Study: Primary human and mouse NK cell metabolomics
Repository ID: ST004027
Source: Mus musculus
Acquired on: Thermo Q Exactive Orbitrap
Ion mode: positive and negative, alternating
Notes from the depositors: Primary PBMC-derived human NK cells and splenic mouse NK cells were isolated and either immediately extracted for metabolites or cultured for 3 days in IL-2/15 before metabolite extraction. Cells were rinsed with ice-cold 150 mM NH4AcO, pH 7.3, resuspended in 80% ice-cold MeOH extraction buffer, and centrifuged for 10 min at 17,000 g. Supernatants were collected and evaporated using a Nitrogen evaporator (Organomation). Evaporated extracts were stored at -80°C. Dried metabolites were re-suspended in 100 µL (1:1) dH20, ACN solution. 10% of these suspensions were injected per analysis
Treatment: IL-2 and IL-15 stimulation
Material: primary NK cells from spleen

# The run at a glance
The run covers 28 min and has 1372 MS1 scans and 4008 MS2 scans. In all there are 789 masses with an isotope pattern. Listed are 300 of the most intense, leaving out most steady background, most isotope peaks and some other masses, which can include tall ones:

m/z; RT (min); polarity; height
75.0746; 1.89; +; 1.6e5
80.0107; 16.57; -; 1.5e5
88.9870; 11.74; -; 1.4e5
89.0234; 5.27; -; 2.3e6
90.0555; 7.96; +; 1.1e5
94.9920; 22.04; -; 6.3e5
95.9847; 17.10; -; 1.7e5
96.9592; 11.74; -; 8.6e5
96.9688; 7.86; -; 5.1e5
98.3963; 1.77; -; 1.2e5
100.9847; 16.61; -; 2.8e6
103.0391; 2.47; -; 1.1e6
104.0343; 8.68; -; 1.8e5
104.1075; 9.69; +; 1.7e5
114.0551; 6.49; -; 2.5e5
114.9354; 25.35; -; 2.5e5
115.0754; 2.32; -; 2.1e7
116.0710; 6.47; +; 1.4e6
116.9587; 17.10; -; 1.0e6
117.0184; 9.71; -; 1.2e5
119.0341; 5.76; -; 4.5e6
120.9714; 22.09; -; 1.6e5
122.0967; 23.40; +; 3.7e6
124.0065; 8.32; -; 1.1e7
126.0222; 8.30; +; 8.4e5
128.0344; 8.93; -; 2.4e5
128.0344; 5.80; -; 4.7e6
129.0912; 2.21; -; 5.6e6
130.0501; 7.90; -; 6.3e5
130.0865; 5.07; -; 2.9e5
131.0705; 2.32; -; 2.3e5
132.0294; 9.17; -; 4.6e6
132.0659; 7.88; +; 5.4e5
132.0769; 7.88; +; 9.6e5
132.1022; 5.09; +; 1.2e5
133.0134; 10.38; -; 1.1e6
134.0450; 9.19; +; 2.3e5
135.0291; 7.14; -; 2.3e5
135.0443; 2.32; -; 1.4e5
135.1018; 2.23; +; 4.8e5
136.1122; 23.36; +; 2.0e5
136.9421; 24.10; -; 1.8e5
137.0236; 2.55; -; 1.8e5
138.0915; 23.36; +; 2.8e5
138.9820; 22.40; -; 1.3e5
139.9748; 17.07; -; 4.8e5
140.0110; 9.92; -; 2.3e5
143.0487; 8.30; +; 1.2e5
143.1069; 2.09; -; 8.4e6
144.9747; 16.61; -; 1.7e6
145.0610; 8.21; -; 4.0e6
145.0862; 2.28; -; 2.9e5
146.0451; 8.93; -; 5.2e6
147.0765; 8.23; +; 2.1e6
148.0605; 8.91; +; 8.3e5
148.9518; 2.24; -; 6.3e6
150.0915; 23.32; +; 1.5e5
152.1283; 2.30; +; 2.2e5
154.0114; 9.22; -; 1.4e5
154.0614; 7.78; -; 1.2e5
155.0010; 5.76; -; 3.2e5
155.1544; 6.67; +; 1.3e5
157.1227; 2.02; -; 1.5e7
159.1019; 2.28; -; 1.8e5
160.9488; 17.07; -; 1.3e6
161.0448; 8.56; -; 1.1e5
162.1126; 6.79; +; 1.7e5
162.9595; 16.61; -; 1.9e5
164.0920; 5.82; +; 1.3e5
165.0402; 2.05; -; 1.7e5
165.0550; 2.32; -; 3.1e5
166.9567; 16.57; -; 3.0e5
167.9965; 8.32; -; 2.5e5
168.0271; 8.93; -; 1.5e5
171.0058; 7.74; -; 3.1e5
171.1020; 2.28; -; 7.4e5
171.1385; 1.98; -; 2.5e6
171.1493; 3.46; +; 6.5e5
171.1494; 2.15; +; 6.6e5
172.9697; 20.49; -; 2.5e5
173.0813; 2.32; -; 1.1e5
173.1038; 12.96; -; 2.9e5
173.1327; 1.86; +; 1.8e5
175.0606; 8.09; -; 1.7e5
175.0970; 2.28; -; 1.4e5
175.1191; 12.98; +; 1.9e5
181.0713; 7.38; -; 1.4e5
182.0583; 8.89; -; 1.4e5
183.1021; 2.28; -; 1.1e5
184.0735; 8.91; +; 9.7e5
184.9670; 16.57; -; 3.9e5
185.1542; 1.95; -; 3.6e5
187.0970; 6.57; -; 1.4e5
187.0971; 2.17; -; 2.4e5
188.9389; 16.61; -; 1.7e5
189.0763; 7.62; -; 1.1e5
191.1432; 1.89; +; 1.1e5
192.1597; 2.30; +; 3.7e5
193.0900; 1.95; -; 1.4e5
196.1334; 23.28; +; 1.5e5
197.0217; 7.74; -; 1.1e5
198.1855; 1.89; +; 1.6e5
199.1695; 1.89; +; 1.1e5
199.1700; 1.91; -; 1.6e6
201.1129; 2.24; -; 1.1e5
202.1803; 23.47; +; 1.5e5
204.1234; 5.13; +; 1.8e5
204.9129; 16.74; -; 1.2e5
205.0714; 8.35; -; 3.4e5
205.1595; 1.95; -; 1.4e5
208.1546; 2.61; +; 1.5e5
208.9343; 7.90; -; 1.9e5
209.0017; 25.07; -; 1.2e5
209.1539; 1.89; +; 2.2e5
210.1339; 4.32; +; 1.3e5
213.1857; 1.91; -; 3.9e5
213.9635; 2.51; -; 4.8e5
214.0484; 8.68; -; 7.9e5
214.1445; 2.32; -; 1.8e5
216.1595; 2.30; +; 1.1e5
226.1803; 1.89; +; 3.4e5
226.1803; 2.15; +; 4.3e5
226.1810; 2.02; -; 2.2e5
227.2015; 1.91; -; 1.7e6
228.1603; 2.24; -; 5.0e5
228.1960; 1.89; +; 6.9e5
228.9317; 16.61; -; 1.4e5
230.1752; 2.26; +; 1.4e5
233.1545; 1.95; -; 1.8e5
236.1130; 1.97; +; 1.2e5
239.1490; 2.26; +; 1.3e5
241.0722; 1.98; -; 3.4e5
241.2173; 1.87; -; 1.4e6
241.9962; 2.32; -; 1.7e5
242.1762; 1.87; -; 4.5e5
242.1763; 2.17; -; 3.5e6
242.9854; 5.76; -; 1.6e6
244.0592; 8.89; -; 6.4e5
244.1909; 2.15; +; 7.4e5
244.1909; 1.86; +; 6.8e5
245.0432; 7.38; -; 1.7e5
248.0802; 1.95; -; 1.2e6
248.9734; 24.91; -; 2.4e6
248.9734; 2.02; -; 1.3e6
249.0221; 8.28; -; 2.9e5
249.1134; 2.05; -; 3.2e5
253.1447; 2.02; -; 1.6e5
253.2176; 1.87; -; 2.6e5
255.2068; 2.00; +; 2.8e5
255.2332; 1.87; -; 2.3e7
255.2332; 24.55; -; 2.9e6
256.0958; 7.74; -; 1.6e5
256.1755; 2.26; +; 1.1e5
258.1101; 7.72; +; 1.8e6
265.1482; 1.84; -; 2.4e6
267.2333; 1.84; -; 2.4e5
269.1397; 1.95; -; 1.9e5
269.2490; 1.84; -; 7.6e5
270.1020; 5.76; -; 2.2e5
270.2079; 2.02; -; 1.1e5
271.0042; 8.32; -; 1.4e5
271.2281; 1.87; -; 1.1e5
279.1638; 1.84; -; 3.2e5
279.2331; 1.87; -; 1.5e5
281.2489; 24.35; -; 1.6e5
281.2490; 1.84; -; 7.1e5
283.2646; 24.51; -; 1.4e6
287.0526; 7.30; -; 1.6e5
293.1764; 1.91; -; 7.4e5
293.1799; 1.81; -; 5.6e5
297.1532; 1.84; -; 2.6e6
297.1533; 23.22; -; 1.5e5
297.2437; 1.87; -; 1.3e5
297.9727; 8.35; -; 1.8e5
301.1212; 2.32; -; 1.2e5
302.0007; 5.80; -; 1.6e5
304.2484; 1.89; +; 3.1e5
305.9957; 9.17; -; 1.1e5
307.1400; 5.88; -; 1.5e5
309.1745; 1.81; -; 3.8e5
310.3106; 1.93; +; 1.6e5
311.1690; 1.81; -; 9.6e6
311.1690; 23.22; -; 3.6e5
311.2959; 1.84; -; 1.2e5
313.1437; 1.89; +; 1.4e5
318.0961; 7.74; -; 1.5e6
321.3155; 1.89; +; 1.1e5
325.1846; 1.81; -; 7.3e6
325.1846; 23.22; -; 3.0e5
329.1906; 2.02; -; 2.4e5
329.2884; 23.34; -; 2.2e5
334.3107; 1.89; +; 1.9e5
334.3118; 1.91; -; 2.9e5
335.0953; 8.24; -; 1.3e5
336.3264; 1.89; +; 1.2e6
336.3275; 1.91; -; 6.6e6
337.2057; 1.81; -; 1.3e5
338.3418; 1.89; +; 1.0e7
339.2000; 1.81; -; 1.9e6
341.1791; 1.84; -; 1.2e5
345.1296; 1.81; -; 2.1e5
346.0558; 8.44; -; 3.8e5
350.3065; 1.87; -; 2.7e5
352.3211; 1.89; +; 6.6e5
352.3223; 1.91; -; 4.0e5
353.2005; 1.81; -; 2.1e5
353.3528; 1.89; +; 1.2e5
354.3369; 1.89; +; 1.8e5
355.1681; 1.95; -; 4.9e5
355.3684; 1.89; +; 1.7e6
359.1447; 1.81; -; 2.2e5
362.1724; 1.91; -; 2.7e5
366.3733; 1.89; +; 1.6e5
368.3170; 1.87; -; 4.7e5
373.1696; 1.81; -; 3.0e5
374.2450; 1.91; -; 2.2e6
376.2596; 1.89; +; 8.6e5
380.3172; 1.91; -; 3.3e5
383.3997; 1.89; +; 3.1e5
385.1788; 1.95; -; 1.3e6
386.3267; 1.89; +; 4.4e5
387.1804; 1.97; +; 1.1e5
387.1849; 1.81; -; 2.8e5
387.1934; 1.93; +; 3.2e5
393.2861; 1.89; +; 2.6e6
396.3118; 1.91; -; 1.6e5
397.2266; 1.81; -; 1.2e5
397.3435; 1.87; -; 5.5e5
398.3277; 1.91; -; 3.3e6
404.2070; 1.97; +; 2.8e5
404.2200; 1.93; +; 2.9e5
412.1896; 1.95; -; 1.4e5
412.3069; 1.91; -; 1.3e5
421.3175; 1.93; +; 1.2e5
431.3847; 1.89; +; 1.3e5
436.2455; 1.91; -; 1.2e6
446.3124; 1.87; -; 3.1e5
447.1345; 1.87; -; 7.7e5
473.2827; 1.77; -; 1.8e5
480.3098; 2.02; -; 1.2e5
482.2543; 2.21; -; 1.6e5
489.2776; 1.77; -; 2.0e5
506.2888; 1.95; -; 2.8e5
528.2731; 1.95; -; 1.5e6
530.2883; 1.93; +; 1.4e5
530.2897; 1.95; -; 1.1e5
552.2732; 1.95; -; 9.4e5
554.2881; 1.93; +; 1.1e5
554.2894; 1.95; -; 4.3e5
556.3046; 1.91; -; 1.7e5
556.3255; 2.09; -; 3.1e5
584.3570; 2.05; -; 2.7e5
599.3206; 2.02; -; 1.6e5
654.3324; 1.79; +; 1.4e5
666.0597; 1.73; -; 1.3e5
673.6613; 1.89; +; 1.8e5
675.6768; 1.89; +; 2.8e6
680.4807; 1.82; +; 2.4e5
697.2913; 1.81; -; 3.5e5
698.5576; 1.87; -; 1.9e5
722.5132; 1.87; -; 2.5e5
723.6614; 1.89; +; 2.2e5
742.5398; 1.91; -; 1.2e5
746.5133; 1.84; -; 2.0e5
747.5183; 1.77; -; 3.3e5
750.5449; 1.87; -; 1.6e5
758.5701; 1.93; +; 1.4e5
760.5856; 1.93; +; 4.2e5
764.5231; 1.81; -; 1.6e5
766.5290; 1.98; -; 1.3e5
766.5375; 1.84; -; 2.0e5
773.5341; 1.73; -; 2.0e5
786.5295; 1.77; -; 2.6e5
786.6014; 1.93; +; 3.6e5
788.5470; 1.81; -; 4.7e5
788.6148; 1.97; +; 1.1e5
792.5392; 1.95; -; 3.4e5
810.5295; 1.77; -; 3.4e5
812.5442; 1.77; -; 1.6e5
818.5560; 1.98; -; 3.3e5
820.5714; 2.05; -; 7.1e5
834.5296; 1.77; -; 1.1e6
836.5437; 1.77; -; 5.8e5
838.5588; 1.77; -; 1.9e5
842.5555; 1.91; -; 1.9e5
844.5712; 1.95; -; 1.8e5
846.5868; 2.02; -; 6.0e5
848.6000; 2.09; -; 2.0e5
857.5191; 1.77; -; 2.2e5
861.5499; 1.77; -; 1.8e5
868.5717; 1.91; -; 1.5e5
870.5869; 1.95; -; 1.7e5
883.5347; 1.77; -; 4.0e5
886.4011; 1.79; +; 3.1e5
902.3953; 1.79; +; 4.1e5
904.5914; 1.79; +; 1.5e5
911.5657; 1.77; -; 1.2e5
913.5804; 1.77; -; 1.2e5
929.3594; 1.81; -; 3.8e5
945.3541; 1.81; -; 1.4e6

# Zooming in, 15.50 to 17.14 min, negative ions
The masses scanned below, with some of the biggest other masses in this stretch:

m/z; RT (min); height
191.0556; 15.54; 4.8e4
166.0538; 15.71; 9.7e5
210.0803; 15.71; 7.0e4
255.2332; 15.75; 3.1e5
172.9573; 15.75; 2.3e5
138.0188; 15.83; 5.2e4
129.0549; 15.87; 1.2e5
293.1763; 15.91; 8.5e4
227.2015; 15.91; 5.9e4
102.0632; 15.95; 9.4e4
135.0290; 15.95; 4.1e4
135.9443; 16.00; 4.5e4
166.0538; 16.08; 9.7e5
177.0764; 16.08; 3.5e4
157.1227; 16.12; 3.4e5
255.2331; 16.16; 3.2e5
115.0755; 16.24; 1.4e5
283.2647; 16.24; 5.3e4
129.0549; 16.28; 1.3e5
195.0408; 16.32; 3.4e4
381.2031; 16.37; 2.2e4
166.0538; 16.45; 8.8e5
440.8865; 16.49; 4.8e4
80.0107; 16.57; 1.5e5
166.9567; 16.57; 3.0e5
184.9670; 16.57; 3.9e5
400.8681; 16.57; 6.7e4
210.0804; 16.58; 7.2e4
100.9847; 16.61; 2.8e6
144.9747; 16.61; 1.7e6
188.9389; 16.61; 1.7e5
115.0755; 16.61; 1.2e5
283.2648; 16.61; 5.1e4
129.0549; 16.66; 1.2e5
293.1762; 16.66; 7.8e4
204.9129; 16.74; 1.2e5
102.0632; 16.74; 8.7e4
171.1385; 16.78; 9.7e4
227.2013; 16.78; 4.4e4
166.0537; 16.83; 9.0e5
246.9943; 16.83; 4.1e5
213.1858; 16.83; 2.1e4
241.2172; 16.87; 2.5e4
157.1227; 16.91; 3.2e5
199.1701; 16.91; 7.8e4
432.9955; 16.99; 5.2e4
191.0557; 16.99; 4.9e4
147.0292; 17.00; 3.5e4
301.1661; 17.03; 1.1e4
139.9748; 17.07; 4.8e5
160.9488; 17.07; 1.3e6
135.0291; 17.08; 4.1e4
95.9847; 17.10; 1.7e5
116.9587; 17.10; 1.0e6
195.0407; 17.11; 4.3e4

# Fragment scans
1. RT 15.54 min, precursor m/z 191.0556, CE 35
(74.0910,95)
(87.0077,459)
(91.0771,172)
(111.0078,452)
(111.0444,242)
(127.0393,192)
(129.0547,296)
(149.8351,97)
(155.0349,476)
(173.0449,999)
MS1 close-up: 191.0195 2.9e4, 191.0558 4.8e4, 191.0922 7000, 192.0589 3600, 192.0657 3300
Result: Fragment formulas: 173.0449 C7H9O5-, 155.0349 C7H7O4-, 129.0547 C6H9O3-, 111.0444 C6H7O2-, 111.0078 C5H3O3-, 87.0077 C3H3O3-. Best ion formula, uncertain: C7H11O6-. Estimated probability 0.72.

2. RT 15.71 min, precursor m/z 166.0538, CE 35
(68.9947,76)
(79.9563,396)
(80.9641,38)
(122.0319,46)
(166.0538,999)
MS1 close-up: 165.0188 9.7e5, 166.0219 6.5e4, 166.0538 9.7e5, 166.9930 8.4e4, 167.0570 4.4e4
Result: Candidate ion formulas, none certain: C5H12NO3S-, score 0.67. If right, neutral C5H13NO3S, [M-H]-.

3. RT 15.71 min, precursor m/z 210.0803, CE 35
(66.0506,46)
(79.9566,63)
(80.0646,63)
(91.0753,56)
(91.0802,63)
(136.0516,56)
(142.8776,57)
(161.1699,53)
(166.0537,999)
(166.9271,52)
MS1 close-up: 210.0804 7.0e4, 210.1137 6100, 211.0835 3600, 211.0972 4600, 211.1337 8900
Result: Candidate ion formulas, none certain: C7H16NO4S-, score 0.40. Fragments with one fitting formula: 91.0753 C4H11O2-.

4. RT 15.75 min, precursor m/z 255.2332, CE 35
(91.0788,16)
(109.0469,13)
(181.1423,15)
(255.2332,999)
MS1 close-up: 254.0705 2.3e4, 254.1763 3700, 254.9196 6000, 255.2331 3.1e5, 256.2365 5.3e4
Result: Best ion formula, uncertain: C16H31O2-.

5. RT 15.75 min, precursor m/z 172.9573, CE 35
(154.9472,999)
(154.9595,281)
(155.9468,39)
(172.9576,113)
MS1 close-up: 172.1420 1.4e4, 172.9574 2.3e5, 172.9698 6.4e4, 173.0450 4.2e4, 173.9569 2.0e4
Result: Candidate ion formulas, none certain: C5H2ClN2OS-, score 0.39; C7H3Cl2O-, score 0.09. Neutral losses: H2O to 154.9472.

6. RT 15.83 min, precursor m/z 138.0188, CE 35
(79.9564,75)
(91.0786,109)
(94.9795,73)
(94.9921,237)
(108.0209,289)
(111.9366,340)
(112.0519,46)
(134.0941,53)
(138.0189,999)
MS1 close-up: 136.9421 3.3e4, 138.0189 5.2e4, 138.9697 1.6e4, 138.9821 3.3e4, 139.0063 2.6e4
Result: Best ion formula, uncertain: C6H4NO3-. This spectrum alone may not be enough to confirm it.

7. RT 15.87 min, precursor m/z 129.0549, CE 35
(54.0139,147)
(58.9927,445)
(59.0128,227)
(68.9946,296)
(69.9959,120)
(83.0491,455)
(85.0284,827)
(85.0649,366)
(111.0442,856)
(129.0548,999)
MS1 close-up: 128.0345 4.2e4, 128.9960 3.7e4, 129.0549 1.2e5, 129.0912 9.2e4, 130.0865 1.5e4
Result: Fragments: 111.0442 C6H7O2-, 85.0649 C5H9O-, 85.0284 C4H5O2-, 83.0491 C5H7O-, 59.0128 C2H3O2-. Composition C6H9O3-; not identified further. Estimated probability 0.91.

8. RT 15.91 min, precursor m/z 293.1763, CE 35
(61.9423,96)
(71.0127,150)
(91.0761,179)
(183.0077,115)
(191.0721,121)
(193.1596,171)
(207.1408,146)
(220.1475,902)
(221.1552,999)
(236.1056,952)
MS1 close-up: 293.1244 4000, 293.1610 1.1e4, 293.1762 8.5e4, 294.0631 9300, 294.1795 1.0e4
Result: Tentatively CC(C)(C)C1=CC(O)(CCC(=O)O)C=C(C(C)(C)C)C1=O or a related isomer (C17H26O4, [M-H]-). Estimated probability 0.50.
Candidates for C17H26O4 [M-H]-, with the chance of each: CC(C)(C)C1=CC(O)(CCC(=O)O)C=C(C(C)(C)C)C1=O 33%; 2-(3,5-ditert-butyl-4-hydroxyphenoxy)propanoic acid, CC(Oc1cc(C(C)(C)C)c(O)c(C(C)(C)C)c1)C(=O)O 10%; other 57%

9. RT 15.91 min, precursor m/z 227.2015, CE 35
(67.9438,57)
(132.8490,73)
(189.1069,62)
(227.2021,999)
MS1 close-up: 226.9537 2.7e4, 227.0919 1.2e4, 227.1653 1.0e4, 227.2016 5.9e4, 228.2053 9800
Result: Best ion formula, uncertain: C14H27O2-.

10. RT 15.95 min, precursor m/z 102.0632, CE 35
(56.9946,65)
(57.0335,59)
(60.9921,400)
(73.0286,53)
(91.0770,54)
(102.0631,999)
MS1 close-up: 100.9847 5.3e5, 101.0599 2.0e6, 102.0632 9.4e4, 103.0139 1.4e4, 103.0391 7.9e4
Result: No annotation.

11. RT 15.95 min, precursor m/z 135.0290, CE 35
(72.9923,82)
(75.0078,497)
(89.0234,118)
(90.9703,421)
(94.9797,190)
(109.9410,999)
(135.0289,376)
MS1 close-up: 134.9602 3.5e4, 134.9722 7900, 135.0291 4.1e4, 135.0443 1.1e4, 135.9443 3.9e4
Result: Neutral losses: C2H4O2 to 75.0078. Fragments with one fitting formula: 89.0234 C3H5O3-, 75.0078 C2H3O3-, 72.9923 C2HO3-. The spectrum may be mixed.

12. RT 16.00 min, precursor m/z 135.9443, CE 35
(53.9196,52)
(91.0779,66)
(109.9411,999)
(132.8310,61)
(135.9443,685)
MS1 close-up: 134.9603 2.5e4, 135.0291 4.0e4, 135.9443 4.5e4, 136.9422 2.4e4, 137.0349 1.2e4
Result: Reads as inorganic or metal-containing ion. Estimated probability 0.65.

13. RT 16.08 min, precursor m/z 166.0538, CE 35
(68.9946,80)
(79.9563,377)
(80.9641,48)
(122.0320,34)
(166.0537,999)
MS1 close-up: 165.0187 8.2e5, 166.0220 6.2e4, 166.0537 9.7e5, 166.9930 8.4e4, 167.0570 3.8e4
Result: Candidate ion formulas, none certain: C5H12NO3S-, score 0.55. If right, neutral C5H13NO3S, [M-H]-.

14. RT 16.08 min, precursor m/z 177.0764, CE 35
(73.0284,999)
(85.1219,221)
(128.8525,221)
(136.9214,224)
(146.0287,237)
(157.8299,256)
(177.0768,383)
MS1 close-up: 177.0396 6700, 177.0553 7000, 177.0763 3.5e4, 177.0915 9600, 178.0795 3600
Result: Candidate ion formulas, none certain: C7H13O5-, score 0.20. Fragments with one fitting formula: 73.0284 C3H5O2-.

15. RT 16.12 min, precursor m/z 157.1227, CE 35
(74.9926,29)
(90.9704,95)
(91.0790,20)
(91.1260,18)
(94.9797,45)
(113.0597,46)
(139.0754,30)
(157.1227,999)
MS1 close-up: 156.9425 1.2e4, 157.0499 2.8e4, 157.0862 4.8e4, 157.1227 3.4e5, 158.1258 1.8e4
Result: Best ion formula, uncertain: C9H17O2-. This scan alone may not settle the call.

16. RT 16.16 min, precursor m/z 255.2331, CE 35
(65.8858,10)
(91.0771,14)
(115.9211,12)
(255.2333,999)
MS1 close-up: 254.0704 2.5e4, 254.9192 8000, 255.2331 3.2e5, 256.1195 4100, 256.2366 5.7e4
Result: Best ion formula, uncertain: C16H31O2-.

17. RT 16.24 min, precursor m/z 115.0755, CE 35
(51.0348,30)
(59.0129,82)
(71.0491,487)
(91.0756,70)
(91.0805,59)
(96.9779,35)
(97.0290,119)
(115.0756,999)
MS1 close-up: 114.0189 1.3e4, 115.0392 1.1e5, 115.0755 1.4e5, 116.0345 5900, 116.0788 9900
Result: Candidate ion formulas, none certain: C6H11O2-, score 0.62. If right, neutral C6H12O2, [M-H]-. Neutral losses: C4H8 to 59.0129. Fragments with one fitting formula: 59.0129 C2H3O2-.

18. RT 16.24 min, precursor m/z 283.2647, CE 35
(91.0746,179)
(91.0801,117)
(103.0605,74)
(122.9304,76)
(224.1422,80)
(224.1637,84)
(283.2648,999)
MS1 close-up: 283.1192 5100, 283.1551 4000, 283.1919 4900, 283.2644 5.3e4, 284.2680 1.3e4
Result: Best ion formula, uncertain: C18H35O2-.

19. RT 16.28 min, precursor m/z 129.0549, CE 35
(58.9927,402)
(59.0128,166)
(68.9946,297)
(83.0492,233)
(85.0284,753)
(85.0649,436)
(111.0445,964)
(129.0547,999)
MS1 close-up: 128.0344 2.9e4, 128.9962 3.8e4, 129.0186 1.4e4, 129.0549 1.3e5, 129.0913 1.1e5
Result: Best ion formula, uncertain: C6H9O3-. Estimated probability 0.77. The spectrum may be mixed.

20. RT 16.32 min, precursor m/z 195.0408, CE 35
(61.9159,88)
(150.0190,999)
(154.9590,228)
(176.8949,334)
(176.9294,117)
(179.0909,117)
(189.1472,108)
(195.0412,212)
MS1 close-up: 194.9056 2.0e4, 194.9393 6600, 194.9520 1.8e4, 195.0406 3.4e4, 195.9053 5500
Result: Best ion formula, uncertain: C8H7N2O4-. Estimated probability 0.66. The spectrum may be mixed.

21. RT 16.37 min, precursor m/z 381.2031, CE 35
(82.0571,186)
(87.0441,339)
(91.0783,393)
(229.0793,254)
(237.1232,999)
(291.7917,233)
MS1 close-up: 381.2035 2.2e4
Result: Fragments with one fitting formula: 91.0783 C4H11O2-, 87.0441 C4H7O2-.

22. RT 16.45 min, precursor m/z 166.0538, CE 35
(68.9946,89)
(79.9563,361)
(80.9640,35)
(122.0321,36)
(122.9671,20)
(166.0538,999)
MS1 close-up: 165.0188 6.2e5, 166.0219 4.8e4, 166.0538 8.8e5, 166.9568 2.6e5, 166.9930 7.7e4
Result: Candidate ion formulas, none certain: C5H12NO3S-, score 0.53. If right, neutral C5H13NO3S, [M-H]-.

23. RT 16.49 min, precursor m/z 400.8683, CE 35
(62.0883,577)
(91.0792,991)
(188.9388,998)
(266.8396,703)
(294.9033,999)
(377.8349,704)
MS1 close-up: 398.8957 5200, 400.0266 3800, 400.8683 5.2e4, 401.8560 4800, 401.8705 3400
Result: Reads as inorganic or metal-containing ion. Estimated probability 0.65.

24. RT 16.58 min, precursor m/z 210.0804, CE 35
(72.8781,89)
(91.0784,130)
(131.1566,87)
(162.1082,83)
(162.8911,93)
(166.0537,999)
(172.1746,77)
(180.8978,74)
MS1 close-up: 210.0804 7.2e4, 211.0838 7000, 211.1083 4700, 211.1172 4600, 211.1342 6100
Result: Candidate ion formulas, none certain: C7H16NO4S-, score 0.29. Fragments with one fitting formula: 91.0784 C4H11O2-.

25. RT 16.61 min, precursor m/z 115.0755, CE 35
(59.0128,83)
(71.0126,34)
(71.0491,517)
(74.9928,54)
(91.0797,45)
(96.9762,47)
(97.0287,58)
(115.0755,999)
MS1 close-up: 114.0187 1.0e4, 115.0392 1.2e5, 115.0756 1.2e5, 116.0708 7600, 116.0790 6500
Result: Candidate ion formulas, none certain: C6H11O2-, score 0.64. If right, neutral C6H12O2, [M-H]-. Assuming C6H11O2-: assigned product ions: 71.0491 C4H7O-, 71.0126 C3H3O2-, 59.0128 C2H3O2-. The spectrum may be mixed.

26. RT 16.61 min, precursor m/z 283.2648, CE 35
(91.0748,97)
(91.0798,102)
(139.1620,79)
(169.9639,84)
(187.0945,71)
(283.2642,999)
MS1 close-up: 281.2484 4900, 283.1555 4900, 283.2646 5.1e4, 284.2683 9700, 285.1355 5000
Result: Best ion formula, uncertain: C18H35O2-.

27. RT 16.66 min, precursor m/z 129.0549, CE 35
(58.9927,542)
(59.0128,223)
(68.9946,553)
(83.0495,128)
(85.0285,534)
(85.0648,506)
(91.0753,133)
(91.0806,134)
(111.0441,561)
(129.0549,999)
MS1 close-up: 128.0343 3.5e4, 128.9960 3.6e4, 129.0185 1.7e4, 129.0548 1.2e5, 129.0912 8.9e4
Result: Peaks explained: 111.0441 C6H7O2-, 85.0648 C5H9O-, 85.0285 C4H5O2-. Best ion formula, uncertain: C6H9O3-. Estimated probability 0.77. The spectrum may be mixed.

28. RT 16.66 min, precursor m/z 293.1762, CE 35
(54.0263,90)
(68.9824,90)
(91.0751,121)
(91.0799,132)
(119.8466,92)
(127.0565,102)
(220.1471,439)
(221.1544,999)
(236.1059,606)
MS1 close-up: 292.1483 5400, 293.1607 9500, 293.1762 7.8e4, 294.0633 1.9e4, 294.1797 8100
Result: Assigned ions: 221.1544 C14H21O2-, 127.0565 C10H7-. Tentatively CC(C)(C)C1=CC(O)(CCC(=O)O)C=C(C(C)(C)C)C1=O or a related isomer (C17H26O4, [M-H]-). Estimated probability 0.50.
Candidates for C17H26O4 [M-H]-, with the chance of each: CC(C)(C)C1=CC(O)(CCC(=O)O)C=C(C(C)(C)C)C1=O 33%; 2-(3,5-ditert-butyl-4-hydroxyphenoxy)propanoic acid, CC(Oc1cc(C(C)(C)C)c(O)c(C(C)(C)C)c1)C(=O)O 10%; other 57%

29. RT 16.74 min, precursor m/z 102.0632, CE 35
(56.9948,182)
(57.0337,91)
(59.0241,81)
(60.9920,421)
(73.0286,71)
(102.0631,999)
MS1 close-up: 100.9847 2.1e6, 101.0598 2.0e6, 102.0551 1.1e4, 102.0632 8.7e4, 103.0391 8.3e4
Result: No confident match or formula.

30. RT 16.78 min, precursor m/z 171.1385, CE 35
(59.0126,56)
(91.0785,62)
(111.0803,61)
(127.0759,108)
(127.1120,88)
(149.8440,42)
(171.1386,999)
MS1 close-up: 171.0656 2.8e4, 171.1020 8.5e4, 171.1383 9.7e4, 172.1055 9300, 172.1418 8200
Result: Best ion formula, uncertain: C10H19O2-. This scan alone may not settle the call. Estimated probability 0.72. The spectrum may be mixed.

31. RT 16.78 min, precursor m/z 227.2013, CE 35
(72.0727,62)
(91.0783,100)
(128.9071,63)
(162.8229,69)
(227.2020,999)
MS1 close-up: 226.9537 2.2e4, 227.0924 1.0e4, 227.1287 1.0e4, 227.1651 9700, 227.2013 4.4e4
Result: Best ion formula, uncertain: C14H27O2-. The spectrum may be mixed.

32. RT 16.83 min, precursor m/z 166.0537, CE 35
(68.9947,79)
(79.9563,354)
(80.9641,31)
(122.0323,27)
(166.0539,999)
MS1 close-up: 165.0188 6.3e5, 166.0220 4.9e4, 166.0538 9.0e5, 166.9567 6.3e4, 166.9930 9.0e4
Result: Candidate ion formulas, none certain: C5H12NO3S-, score 0.63. If right, neutral C5H13NO3S, [M-H]-.

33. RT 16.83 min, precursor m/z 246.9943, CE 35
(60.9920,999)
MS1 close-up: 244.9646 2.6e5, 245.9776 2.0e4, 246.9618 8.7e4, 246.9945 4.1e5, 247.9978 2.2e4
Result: Best ion formula, uncertain: C10H9Cl2O3-. Estimated probability 0.54.
Candidates for C10H10Cl2O3 [M-H]-, with the chance of each: 4-(2,4-Dichlorophenoxy)butanoic acid, O=C(O)CCCOc1ccc(Cl)cc1Cl 30%; other 70%

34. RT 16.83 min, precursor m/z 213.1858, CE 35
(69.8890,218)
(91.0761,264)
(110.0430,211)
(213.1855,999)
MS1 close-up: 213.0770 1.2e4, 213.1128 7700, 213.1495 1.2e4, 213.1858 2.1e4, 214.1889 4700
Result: Best ion formula, uncertain: C13H25O2-. The spectrum may be mixed.

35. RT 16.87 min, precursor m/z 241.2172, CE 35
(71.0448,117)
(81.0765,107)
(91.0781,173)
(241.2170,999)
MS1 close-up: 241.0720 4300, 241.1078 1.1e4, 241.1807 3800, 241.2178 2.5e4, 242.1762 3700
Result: Best ion formula, uncertain: C15H29O2-.

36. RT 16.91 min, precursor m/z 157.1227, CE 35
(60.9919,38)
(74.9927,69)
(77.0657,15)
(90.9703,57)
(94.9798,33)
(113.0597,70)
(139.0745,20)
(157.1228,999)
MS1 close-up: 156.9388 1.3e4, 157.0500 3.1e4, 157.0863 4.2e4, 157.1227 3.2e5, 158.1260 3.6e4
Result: Best ion formula, uncertain: C9H17O2-.

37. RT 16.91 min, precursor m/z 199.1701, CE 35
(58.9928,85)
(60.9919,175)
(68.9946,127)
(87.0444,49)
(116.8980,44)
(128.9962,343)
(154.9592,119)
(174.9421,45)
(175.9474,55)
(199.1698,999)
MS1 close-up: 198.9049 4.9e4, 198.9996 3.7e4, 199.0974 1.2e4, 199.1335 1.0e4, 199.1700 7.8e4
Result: Composition C12H23O2-; not identified further. The spectrum may be mixed.

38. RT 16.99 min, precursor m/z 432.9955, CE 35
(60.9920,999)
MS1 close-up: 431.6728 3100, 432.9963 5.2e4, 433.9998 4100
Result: Candidate ion formulas, none certain: C12H11N4O10P2-, score 0.21.

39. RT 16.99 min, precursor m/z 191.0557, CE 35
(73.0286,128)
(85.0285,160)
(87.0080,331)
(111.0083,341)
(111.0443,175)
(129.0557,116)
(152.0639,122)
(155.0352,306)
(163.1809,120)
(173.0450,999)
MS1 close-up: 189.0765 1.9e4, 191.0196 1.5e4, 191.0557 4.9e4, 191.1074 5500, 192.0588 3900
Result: Best ion formula, uncertain: C7H11O6-. Estimated probability 0.72.

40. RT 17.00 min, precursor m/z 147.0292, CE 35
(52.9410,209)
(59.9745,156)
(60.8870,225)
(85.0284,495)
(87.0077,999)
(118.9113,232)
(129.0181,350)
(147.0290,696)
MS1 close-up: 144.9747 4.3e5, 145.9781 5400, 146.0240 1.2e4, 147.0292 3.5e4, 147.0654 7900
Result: Neutral losses: H2O to 129.0181, C2H4O2 to 87.0077. Fragments with one fitting formula: 87.0077 C3H3O3-.

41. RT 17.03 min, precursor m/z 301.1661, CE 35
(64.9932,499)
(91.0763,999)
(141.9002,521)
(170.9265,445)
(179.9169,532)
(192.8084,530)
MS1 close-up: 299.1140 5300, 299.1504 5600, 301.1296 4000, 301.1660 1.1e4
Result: Best ion formula, uncertain: C15H25O6-. Some main peaks are unassigned, so the spectrum may be mixed.

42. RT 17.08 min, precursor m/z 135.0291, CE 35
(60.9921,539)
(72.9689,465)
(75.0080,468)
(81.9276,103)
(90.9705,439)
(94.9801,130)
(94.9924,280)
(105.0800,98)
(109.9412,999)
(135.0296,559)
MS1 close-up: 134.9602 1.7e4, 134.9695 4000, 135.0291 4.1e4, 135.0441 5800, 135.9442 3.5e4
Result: Neutral losses: C2H4O2 to 75.0080. Fragments with one fitting formula: 75.0080 C2H3O3-.

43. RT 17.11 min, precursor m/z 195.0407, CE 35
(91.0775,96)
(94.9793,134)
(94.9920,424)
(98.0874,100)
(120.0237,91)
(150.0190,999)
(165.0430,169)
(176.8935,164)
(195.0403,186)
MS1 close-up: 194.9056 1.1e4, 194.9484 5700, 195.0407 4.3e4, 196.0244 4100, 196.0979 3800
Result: Neutral losses: CH3NO to 150.0190.

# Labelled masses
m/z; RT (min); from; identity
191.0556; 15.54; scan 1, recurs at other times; tentatively C7H11O6- (perhaps background, or a peak's tail)
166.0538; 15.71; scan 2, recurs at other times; not assigned (perhaps background, or a peak's tail)
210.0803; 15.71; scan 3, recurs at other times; not assigned (perhaps background, or a peak's tail)
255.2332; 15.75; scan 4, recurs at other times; tentatively C16H31O2- (perhaps background, or a peak's tail)
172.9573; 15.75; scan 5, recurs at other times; not assigned (perhaps background, or a peak's tail)
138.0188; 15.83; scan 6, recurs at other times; tentatively C6H4NO3- (perhaps background, or a peak's tail)
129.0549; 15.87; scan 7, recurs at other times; C6H9O3- (perhaps background, or a peak's tail)
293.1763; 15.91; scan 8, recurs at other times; tentatively CC(C)(C)C1=CC(O)(CCC(=O)O)C=C(C(C)(C)C)C1=O or an isomer, C17H26O4 [M-H]-, usually a lab contaminant (perhaps background, or a peak's tail)
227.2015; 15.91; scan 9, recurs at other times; tentatively C14H27O2- (perhaps background, or a peak's tail)
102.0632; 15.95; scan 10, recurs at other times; not assigned (perhaps background, or a peak's tail)
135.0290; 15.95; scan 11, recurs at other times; not assigned (perhaps background, or a peak's tail)
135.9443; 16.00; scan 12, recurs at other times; probably an inorganic or metal-containing ion (perhaps background, or a peak's tail)
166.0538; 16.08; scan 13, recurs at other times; not assigned (perhaps background, or a peak's tail)
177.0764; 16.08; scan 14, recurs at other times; not assigned (perhaps background, or a peak's tail)
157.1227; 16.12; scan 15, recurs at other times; tentatively C9H17O2- (perhaps background, or a peak's tail)
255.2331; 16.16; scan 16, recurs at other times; tentatively C16H31O2- (perhaps background, or a peak's tail)
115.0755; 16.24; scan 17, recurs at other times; not assigned (perhaps background, or a peak's tail)
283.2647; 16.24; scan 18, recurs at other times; tentatively C18H35O2- (perhaps background, or a peak's tail)
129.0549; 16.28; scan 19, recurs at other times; tentatively C6H9O3- (the spectrum may be mixed) (perhaps background, or a peak's tail)
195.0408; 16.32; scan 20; tentatively C8H7N2O4- (the spectrum may be mixed)
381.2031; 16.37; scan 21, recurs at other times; not assigned (perhaps background, or a peak's tail)
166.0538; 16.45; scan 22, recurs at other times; not assigned (perhaps background, or a peak's tail)
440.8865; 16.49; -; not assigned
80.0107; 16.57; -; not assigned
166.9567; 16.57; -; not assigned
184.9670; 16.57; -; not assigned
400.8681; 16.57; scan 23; probably an inorganic or metal-containing ion
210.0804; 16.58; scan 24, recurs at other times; not assigned (perhaps background, or a peak's tail)
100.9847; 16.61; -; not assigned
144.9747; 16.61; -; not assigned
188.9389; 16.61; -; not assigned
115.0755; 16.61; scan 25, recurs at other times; not assigned (perhaps background, or a peak's tail)
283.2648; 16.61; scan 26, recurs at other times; tentatively C18H35O2- (perhaps background, or a peak's tail)
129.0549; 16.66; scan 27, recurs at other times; tentatively C6H9O3- (the spectrum may be mixed) (perhaps background, or a peak's tail)
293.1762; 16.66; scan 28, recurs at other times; tentatively CC(C)(C)C1=CC(O)(CCC(=O)O)C=C(C(C)(C)C)C1=O or an isomer, C17H26O4 [M-H]-, usually a lab contaminant (perhaps background, or a peak's tail)
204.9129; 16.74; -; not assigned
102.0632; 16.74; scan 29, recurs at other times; not assigned (perhaps background, or a peak's tail)
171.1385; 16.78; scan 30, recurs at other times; tentatively C10H19O2- (the spectrum may be mixed) (perhaps background, or a peak's tail)
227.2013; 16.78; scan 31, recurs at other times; tentatively C14H27O2- (the spectrum may be mixed) (perhaps background, or a peak's tail)
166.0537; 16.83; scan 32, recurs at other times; not assigned (perhaps background, or a peak's tail)
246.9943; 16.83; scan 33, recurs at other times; tentatively C10H9Cl2O3- (perhaps background, or a peak's tail)
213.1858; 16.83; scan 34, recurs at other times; tentatively C13H25O2- (the spectrum may be mixed) (perhaps background, or a peak's tail)
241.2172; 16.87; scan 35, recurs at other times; tentatively C15H29O2- (perhaps background, or a peak's tail)
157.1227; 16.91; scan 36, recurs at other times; tentatively C9H17O2- (perhaps background, or a peak's tail)
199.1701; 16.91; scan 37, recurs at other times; probably C12H23O2- (the spectrum may be mixed) (perhaps background, or a peak's tail)
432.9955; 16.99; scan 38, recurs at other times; not assigned (perhaps background, or a peak's tail)
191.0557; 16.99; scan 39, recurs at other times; tentatively C7H11O6- (perhaps background, or a peak's tail)
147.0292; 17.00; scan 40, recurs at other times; not assigned (perhaps background, or a peak's tail)
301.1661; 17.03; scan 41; tentatively C15H25O6- (the spectrum may be mixed)
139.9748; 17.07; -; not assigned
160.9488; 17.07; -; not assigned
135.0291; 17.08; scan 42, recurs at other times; not assigned (perhaps background, or a peak's tail)
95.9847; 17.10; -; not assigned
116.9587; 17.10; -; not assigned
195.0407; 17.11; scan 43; not assigned